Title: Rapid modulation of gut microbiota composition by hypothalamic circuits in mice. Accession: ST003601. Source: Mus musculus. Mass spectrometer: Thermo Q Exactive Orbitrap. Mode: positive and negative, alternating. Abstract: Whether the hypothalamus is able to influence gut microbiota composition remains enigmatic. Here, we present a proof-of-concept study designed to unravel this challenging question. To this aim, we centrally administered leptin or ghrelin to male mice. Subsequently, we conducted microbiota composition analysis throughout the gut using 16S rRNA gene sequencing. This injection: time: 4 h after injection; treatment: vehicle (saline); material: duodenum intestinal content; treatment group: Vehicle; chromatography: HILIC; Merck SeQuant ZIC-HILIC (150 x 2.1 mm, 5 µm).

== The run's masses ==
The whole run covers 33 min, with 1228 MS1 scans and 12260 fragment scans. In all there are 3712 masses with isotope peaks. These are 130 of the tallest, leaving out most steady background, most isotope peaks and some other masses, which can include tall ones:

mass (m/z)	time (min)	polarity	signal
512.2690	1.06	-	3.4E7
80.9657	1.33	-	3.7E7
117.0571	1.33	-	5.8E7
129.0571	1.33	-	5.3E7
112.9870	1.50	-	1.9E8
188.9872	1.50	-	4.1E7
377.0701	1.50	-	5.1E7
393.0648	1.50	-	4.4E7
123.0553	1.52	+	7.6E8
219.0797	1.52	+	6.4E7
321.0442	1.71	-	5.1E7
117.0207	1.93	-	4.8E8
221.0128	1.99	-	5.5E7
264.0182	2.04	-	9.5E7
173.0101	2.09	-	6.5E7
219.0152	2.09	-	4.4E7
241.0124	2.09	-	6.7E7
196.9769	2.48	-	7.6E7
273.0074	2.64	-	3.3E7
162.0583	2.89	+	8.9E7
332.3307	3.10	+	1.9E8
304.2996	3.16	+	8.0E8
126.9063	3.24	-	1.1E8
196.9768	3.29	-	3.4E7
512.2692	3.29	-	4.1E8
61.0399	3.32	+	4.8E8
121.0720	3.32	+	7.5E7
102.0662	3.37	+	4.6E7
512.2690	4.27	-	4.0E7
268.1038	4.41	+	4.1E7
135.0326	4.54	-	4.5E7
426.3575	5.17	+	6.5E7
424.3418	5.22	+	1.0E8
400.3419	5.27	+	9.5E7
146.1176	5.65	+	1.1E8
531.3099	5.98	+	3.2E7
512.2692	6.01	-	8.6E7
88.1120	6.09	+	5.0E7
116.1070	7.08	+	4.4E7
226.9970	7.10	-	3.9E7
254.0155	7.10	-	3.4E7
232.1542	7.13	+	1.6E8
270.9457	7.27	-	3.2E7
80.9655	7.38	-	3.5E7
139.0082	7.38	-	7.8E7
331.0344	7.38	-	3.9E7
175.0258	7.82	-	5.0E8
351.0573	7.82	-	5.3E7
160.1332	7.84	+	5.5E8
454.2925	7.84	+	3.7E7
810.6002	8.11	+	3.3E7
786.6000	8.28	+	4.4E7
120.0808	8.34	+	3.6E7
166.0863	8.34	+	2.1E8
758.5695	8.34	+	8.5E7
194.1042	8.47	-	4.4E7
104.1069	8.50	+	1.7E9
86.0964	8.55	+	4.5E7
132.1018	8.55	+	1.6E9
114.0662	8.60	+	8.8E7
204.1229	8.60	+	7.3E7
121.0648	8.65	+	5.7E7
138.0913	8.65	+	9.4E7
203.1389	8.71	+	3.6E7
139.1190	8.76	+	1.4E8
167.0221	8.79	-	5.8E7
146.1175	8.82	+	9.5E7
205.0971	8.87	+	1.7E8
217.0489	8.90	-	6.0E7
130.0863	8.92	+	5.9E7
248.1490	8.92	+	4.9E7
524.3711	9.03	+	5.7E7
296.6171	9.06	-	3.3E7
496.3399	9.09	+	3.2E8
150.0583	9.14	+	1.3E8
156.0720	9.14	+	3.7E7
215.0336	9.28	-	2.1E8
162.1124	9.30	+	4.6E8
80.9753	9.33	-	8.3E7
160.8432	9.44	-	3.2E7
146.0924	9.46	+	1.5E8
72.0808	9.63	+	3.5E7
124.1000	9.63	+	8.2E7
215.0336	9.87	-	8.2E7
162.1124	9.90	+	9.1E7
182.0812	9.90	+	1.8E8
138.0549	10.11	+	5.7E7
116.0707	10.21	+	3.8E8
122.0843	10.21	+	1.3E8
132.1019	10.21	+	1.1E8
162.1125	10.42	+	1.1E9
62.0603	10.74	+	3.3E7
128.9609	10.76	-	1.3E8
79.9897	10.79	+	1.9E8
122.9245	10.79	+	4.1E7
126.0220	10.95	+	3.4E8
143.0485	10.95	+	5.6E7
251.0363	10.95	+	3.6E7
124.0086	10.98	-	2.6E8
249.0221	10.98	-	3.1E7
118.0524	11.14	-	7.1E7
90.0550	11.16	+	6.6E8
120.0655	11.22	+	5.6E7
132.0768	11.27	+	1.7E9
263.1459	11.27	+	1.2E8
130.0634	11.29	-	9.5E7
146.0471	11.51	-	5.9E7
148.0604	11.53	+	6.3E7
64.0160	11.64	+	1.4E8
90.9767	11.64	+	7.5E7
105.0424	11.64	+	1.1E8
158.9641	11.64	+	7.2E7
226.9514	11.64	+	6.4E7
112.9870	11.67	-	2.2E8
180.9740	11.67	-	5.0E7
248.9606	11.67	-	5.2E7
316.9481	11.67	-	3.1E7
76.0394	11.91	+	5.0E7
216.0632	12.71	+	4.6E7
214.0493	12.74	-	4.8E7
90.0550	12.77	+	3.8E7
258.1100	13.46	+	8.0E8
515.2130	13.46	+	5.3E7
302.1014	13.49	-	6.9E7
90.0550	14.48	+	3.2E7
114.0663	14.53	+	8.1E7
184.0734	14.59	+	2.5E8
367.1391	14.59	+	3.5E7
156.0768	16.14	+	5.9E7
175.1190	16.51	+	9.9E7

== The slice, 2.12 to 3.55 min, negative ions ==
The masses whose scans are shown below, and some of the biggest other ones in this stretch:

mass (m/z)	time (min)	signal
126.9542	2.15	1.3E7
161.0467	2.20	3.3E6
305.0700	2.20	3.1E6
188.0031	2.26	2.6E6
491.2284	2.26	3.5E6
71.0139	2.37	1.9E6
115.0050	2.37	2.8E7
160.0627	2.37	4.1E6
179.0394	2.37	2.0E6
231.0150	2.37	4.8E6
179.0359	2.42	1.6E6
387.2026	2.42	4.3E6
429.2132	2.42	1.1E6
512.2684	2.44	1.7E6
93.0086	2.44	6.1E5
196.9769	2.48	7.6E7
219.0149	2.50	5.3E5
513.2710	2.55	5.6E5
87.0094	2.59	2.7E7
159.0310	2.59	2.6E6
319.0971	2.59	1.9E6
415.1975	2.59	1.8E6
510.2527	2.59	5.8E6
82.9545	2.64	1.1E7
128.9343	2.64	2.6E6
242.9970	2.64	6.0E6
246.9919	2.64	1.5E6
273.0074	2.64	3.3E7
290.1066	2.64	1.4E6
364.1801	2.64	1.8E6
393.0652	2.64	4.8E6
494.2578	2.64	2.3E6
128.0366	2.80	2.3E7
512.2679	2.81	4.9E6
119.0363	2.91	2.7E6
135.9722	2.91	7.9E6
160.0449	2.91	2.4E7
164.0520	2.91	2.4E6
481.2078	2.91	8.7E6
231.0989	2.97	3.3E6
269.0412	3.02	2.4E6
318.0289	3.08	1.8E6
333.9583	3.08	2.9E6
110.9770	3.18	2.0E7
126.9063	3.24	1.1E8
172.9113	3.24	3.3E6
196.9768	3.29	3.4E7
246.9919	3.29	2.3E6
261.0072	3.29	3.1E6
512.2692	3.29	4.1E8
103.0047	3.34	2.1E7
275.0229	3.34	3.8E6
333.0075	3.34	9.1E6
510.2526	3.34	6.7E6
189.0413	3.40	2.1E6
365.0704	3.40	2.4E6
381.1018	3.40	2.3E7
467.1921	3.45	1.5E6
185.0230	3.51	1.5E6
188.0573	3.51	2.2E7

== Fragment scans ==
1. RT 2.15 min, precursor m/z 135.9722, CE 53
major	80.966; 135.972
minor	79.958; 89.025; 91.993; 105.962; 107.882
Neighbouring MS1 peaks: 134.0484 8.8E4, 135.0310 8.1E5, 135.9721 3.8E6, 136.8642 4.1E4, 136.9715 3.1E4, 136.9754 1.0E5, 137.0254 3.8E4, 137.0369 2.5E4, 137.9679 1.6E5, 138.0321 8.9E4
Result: Likely inorganic or metal-containing ion. A better scan would help confirm this.

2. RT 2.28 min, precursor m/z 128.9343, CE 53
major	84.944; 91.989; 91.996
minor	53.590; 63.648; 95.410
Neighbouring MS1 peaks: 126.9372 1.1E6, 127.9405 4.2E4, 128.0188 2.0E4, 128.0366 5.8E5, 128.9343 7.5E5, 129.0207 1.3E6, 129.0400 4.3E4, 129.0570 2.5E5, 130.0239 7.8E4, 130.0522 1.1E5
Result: Likely inorganic or metal-containing ion. A better scan would help confirm this. The spectrum may be mixed.

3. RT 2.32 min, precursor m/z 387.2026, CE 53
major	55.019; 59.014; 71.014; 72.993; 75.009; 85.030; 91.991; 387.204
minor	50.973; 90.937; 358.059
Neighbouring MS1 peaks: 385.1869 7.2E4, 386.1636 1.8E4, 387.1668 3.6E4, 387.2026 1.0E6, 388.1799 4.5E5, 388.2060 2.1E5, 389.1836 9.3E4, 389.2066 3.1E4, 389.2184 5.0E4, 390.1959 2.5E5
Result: Likely formula C19H32O8 ([M-H]-, ion C19H31O8-).
Annotated peaks:
- m/z 55.019 C3H3O-
- m/z 59.014 C2H3O2-
- m/z 71.014 C3H3O2-
- m/z 72.993 C2HO3-
- m/z 75.009 C2H3O3-
- m/z 85.030 C4H5O2-
- m/z 387.204 precursor

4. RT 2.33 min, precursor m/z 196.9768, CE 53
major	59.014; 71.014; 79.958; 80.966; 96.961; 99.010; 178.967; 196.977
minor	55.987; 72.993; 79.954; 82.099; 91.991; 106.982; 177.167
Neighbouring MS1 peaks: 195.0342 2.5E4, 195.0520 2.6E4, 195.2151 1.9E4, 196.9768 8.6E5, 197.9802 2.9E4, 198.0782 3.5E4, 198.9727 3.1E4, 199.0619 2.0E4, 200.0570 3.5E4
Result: Precursor loses H2O to 178.967. Small ions: 72.993 C2HO3-, 71.014 C3H3O2-, 59.014 C2H3O2-. Formula: undetermined. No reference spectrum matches.

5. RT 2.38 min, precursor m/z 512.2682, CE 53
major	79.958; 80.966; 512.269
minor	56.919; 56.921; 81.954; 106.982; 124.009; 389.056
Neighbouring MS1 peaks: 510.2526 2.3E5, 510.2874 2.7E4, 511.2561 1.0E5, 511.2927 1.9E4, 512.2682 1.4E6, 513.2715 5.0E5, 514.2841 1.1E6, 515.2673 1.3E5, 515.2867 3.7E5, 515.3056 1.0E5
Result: Likely formula C26H43NO7S ([M-H]-, ion C26H42NO7S-). Class: Steroids and steroid derivatives.
Candidates for C26H43NO7S [M-H]-, with the chance of each:
- CC(C=CC(=O)NCCS(=O)(=O)O)C1CCC2C3C(O)C(O)C4CC(O)CCC4(C)C3CCC12C (9%)
- CC(CCC(=O)NCCS(=O)(=O)O)C1CCC2C3C(O)C=C4CC(O)CCC4(C)C3CC(O)C12C (in silico) (4%)
- not listed (87%)
Annotated peaks:
- m/z 80.966 HO3S-
- m/z 512.269 precursor

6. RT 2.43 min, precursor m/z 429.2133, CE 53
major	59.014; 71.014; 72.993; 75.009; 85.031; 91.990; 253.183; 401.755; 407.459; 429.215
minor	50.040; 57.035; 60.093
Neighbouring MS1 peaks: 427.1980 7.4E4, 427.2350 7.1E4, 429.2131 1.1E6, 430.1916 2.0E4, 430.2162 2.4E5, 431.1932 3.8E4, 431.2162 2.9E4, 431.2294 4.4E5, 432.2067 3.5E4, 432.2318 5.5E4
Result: Likely formula C21H34O9 ([M-H]-, ion C21H33O9-).
Annotated peaks:
- m/z 57.035 C3H5O-
- m/z 59.014 C2H3O2-
- m/z 71.014 C3H3O2-
- m/z 72.993 C2HO3-
- m/z 75.009 C2H3O3-
- m/z 85.031 C4H5O2-
- m/z 429.215 precursor

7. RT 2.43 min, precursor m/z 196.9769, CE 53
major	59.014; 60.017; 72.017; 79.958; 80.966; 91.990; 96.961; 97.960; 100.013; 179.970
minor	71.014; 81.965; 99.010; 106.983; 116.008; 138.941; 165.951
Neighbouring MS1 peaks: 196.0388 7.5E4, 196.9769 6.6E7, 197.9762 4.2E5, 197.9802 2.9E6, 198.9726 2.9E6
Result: Small ions: 71.014 C3H3O2-, 59.014 C2H3O2-. Formula: undetermined. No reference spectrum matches.

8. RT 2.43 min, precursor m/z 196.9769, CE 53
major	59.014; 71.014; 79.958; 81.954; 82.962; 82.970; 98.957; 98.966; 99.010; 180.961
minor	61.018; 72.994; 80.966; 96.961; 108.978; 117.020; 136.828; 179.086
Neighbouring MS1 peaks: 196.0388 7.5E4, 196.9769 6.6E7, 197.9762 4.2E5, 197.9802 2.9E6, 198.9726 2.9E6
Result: Small ions: 72.994 C2HO3-, 71.014 C3H3O2-, 59.014 C2H3O2-. Formula: undetermined. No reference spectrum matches.

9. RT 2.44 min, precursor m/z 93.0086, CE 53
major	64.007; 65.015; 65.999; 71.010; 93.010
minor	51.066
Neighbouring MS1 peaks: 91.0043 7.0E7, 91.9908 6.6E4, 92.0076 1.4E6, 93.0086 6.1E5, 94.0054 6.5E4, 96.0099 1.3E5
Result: Precursor loses HCN to 65.999, CO to 65.015. Formula: undetermined. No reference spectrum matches.

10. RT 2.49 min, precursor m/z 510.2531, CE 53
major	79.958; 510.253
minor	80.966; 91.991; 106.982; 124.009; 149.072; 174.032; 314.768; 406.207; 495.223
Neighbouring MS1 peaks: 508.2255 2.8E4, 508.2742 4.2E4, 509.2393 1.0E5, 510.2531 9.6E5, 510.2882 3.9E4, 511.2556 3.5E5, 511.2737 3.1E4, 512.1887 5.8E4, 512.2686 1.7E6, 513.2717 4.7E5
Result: Ion formula probably C26H40NO7S-. Class: Steroids and steroid derivatives.
Annotated peaks:
- m/z 80.966 HO3S-
- m/z 106.982 C2H3O3S-
- m/z 510.253 precursor

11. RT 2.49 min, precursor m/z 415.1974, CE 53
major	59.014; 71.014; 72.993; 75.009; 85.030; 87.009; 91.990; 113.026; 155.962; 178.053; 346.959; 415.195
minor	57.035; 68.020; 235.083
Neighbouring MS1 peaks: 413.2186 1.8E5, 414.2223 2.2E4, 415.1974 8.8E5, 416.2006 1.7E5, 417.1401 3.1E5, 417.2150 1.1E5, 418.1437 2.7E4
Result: Likely formula C20H32O9 ([M-H]-, ion C20H31O9-).
Annotated peaks:
- m/z 57.035 C3H5O-
- m/z 59.014 C2H3O2-
- m/z 71.014 C3H3O2-
- m/z 72.993 C2HO3-
- m/z 75.009 C2H3O3-
- m/z 85.030 C4H5O2-
- m/z 87.009 C3H3O3-
- m/z 235.083 C9H15O7-
- m/z 415.195 precursor

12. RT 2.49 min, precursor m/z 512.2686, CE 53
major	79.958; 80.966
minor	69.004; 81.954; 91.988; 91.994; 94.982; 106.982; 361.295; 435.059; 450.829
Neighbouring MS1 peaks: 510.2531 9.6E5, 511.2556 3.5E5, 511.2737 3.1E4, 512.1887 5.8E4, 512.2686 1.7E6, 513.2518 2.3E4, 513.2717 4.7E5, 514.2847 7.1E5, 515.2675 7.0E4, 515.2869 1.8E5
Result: Likely formula C26H43NO7S ([M-H]-, ion C26H42NO7S-).
Candidates for C26H43NO7S [M-H]-, with the chance of each:
- CC(C=CC(=O)NCCS(=O)(=O)O)C1CCC2C3C(O)C(O)C4CC(O)CCC4(C)C3CCC12C (9%)
- CC(CCC(=O)NCCS(=O)(=O)O)C1CCC2C3C(O)C=C4CC(O)CCC4(C)C3CC(O)C12C (in silico) (4%)
- not listed (87%)
Annotated peaks:
- m/z 80.966 HO3S-

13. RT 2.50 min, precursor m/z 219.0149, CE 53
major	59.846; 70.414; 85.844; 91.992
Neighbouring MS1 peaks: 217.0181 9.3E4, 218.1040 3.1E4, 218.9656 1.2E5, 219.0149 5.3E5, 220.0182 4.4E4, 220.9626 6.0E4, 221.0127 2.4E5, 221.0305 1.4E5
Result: Ion formula probably C8H9O5S-. The selected precursor is its M+2 isotope peak.

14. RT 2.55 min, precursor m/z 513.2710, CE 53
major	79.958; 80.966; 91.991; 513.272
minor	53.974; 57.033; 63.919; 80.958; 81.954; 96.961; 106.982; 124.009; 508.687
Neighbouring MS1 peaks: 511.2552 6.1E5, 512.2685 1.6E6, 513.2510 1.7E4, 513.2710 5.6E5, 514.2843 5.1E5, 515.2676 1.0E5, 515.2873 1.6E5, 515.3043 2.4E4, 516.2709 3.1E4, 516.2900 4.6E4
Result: Likely formula C26H43NO7S ([M-H]-, ion C26H42NO7S-). The selected precursor is its M+1 isotope peak.

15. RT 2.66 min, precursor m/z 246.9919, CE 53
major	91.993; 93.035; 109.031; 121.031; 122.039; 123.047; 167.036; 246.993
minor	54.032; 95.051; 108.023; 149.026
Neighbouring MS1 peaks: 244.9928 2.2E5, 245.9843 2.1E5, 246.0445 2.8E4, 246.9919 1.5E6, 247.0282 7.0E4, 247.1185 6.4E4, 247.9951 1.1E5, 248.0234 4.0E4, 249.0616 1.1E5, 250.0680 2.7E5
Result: Ion formula probably C8H7O7S-. The call may need more than this one scan.

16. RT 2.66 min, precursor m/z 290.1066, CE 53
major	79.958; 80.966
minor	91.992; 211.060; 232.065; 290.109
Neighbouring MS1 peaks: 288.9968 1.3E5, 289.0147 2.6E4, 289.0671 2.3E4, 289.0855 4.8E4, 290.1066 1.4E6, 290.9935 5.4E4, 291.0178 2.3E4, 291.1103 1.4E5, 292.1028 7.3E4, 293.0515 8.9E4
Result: The ion is C12H20NO5S-.
Annotated peaks:
- m/z 80.966 HO3S-
- m/z 232.065 C9H14NO4S-
- m/z 290.109 precursor

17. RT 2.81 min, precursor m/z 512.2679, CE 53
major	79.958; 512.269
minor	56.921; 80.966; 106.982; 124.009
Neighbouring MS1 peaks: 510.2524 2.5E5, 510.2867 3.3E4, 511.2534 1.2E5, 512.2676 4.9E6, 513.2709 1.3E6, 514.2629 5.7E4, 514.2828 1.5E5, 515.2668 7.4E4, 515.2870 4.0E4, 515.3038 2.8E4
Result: Likely formula C26H43NO7S ([M-H]-, ion C26H42NO7S-).
Candidates for C26H43NO7S [M-H]-, with the chance of each:
- CC(C=CC(=O)NCCS(=O)(=O)O)C1CCC2C3C(O)C(O)C4CC(O)CCC4(C)C3CCC12C (9%)
- CC(CCC(=O)NCCS(=O)(=O)O)C1CCC2C3C(O)C=C4CC(O)CCC4(C)C3CC(O)C12C (in silico) (4%)
- not listed (87%)
Annotated peaks:
- m/z 80.966 HO3S-
- m/z 512.269 precursor

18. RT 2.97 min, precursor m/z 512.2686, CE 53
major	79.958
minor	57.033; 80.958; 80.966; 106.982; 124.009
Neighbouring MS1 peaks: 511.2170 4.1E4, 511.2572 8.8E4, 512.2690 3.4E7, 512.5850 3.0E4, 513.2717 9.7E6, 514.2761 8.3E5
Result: Likely formula C26H43NO7S ([M-H]-, ion C26H42NO7S-). Class: Steroids and steroid derivatives.
Candidates for C26H43NO7S [M-H]-, with the chance of each:
- CC(C=CC(=O)NCCS(=O)(=O)O)C1CCC2C3C(O)C(O)C4CC(O)CCC4(C)C3CCC12C (9%)
- CC(CCC(=O)NCCS(=O)(=O)O)C1CCC2C3C(O)C=C4CC(O)CCC4(C)C3CC(O)C12C (in silico) (4%)
- not listed (87%)
Annotated peaks:
- m/z 80.966 HO3S-

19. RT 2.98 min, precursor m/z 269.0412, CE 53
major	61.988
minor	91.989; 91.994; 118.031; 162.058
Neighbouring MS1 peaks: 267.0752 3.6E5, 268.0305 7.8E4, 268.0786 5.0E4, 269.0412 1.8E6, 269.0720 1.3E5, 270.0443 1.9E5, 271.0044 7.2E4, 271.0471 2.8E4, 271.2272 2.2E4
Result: The ion is C10H9N2O7-.

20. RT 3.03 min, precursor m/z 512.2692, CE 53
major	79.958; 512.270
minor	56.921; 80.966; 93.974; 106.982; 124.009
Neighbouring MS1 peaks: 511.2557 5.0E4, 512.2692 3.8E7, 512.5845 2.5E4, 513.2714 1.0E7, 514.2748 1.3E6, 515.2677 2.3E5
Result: Likely formula C26H43NO7S ([M-H]-, ion C26H42NO7S-). Class: Steroids and steroid derivatives.
Candidates for C26H43NO7S [M-H]-, with the chance of each:
- CC(C=CC(=O)NCCS(=O)(=O)O)C1CCC2C3C(O)C(O)C4CC(O)CCC4(C)C3CCC12C (9%)
- CC(CCC(=O)NCCS(=O)(=O)O)C1CCC2C3C(O)C=C4CC(O)CCC4(C)C3CC(O)C12C (in silico) (4%)
- not listed (87%)
Annotated peaks:
- m/z 80.966 HO3S-
- m/z 512.270 precursor

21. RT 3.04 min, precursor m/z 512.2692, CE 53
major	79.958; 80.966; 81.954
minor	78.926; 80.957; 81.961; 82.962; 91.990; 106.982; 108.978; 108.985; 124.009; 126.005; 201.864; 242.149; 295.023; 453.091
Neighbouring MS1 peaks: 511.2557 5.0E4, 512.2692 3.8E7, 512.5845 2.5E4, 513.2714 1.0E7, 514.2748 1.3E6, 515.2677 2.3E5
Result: Likely formula C26H43NO7S ([M-H]-, ion C26H42NO7S-).
Candidates for C26H43NO7S [M-H]-, with the chance of each:
- CC(C=CC(=O)NCCS(=O)(=O)O)C1CCC2C3C(O)C(O)C4CC(O)CCC4(C)C3CCC12C (15%)
- CC(CCC(=O)NCCS(=O)(=O)O)C1CCC2C3C(O)C=C4CC(O)CCC4(C)C3CC(O)C12C (in silico) (3%)
- not listed (82%)
Annotated peaks:
- m/z 80.966 HO3S-
- m/z 126.005 CH4NO6-

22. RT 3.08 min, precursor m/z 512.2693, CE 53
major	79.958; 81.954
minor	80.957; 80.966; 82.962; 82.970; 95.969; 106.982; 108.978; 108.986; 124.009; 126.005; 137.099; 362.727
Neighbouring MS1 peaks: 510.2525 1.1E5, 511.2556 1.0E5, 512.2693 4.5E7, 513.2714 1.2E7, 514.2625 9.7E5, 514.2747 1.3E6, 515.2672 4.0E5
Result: Likely formula C26H43NO7S ([M-H]-, ion C26H42NO7S-). Class: Steroids and steroid derivatives.
Candidates for C26H43NO7S [M-H]-, with the chance of each:
- CC(C=CC(=O)NCCS(=O)(=O)O)C1CCC2C3C(O)C(O)C4CC(O)CCC4(C)C3CCC12C (15%)
- CC(CCC(=O)NCCS(=O)(=O)O)C1CCC2C3C(O)C=C4CC(O)CCC4(C)C3CC(O)C12C (in silico) (3%)
- not listed (82%)
Annotated peaks:
- m/z 80.966 HO3S-
- m/z 126.005 CH4NO6-

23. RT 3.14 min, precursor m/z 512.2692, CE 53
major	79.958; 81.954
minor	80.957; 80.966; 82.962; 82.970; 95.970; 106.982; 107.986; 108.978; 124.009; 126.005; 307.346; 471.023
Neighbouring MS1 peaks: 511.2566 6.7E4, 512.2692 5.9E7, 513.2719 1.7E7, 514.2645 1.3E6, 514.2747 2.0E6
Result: Likely formula C26H43NO7S ([M-H]-, ion C26H42NO7S-). Class: Steroids and steroid derivatives.
Candidates for C26H43NO7S [M-H]-, with the chance of each:
- CC(C=CC(=O)NCCS(=O)(=O)O)C1CCC2C3C(O)C(O)C4CC(O)CCC4(C)C3CCC12C (15%)
- CC(CCC(=O)NCCS(=O)(=O)O)C1CCC2C3C(O)C=C4CC(O)CCC4(C)C3CC(O)C12C (in silico) (3%)
- not listed (82%)
Annotated peaks:
- m/z 80.966 HO3S-

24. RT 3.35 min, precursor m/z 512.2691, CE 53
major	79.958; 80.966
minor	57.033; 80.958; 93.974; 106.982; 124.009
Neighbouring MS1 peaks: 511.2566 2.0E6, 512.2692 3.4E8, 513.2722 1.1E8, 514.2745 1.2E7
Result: Likely formula C26H43NO7S ([M-H]-, ion C26H42NO7S-). Class: Steroids and steroid derivatives.
Candidates for C26H43NO7S [M-H]-, with the chance of each:
- CC(C=CC(=O)NCCS(=O)(=O)O)C1CCC2C3C(O)C(O)C4CC(O)CCC4(C)C3CCC12C (9%)
- CC(CCC(=O)NCCS(=O)(=O)O)C1CCC2C3C(O)C=C4CC(O)CCC4(C)C3CC(O)C12C (in silico) (4%)
- not listed (87%)
Annotated peaks:
- m/z 80.966 HO3S-

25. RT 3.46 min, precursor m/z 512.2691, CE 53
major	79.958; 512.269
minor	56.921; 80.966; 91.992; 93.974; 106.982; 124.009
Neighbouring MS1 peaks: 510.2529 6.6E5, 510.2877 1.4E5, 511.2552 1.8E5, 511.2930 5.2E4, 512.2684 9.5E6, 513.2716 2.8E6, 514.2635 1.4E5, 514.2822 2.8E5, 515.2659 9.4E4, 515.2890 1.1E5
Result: Likely formula C26H43NO7S ([M-H]-, ion C26H42NO7S-). Class: Steroids and steroid derivatives.
Candidates for C26H43NO7S [M-H]-, with the chance of each:
- CC(C=CC(=O)NCCS(=O)(=O)O)C1CCC2C3C(O)C(O)C4CC(O)CCC4(C)C3CCC12C (9%)
- CC(CCC(=O)NCCS(=O)(=O)O)C1CCC2C3C(O)C=C4CC(O)CCC4(C)C3CC(O)C12C (in silico) (4%)
- not listed (87%)
Annotated peaks:
- m/z 80.966 HO3S-
- m/z 512.269 precursor

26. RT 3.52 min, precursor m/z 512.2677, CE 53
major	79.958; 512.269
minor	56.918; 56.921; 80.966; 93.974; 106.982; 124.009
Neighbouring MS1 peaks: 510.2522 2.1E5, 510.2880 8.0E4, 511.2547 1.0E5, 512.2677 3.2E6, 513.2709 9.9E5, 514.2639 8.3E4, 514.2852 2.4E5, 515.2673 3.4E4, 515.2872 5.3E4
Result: Likely formula C26H43NO7S ([M-H]-, ion C26H42NO7S-). Class: Steroids and steroid derivatives.
Candidates for C26H43NO7S [M-H]-, with the chance of each:
- CC(C=CC(=O)NCCS(=O)(=O)O)C1CCC2C3C(O)C(O)C4CC(O)CCC4(C)C3CCC12C (9%)
- CC(CCC(=O)NCCS(=O)(=O)O)C1CCC2C3C(O)C=C4CC(O)CCC4(C)C3CC(O)C12C (in silico) (4%)
- not listed (87%)
Annotated peaks:
- m/z 80.966 HO3S-
- m/z 512.269 precursor

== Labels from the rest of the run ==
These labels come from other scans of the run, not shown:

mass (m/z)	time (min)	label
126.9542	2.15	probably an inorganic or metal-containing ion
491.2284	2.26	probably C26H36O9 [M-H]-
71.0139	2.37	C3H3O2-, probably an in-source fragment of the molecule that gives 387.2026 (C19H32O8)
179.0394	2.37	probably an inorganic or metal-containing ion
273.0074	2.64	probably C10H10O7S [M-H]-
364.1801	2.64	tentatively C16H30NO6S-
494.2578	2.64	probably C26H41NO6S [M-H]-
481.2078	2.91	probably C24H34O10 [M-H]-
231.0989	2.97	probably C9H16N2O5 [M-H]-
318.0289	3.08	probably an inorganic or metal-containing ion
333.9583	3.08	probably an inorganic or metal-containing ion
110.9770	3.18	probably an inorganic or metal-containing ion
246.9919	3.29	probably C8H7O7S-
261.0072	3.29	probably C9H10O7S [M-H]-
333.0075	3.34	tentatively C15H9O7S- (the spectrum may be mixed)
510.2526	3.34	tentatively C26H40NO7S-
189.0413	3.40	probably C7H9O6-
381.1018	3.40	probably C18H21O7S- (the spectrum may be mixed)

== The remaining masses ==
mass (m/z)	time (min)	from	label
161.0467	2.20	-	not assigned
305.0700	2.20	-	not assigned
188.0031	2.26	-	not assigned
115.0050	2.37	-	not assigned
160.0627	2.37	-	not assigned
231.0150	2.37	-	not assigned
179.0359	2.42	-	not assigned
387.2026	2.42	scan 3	probably C19H32O8 [M-H]-
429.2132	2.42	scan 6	probably C21H34O9 [M-H]-
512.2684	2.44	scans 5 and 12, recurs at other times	probably C26H43NO7S [M-H]- (perhaps background, or a peak's tail)
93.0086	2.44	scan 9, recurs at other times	not assigned (perhaps background, or a peak's tail)
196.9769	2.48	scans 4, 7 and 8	not assigned
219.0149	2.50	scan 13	perhaps an isotope peak of C8H9O5S-
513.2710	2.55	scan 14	perhaps an isotope peak of C26H42NO7S-
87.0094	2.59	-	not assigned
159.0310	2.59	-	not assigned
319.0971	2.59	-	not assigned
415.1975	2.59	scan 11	probably C20H32O9 [M-H]-
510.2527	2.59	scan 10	tentatively C26H40NO7S-
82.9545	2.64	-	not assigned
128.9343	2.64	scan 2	probably an inorganic or metal-containing ion
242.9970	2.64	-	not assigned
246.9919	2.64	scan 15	tentatively C8H7O7S-
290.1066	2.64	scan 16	C12H20NO5S-
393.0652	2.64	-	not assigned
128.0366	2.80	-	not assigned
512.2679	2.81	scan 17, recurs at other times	probably C26H43NO7S [M-H]- (perhaps background, or a peak's tail)
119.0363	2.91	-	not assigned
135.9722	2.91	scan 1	probably an inorganic or metal-containing ion
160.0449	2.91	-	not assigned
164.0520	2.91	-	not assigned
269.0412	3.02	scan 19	C10H9N2O7-
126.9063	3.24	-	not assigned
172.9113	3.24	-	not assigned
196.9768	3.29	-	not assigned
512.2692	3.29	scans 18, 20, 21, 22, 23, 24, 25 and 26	probably C26H43NO7S [M-H]-
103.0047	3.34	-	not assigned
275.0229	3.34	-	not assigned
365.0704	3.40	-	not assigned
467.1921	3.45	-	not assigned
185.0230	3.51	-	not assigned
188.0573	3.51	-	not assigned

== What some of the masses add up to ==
- At 2.42 min, 2 masses probably come from one molecule, C19H32O8: 387.2026 [M-H]- and 71.0139 fragment.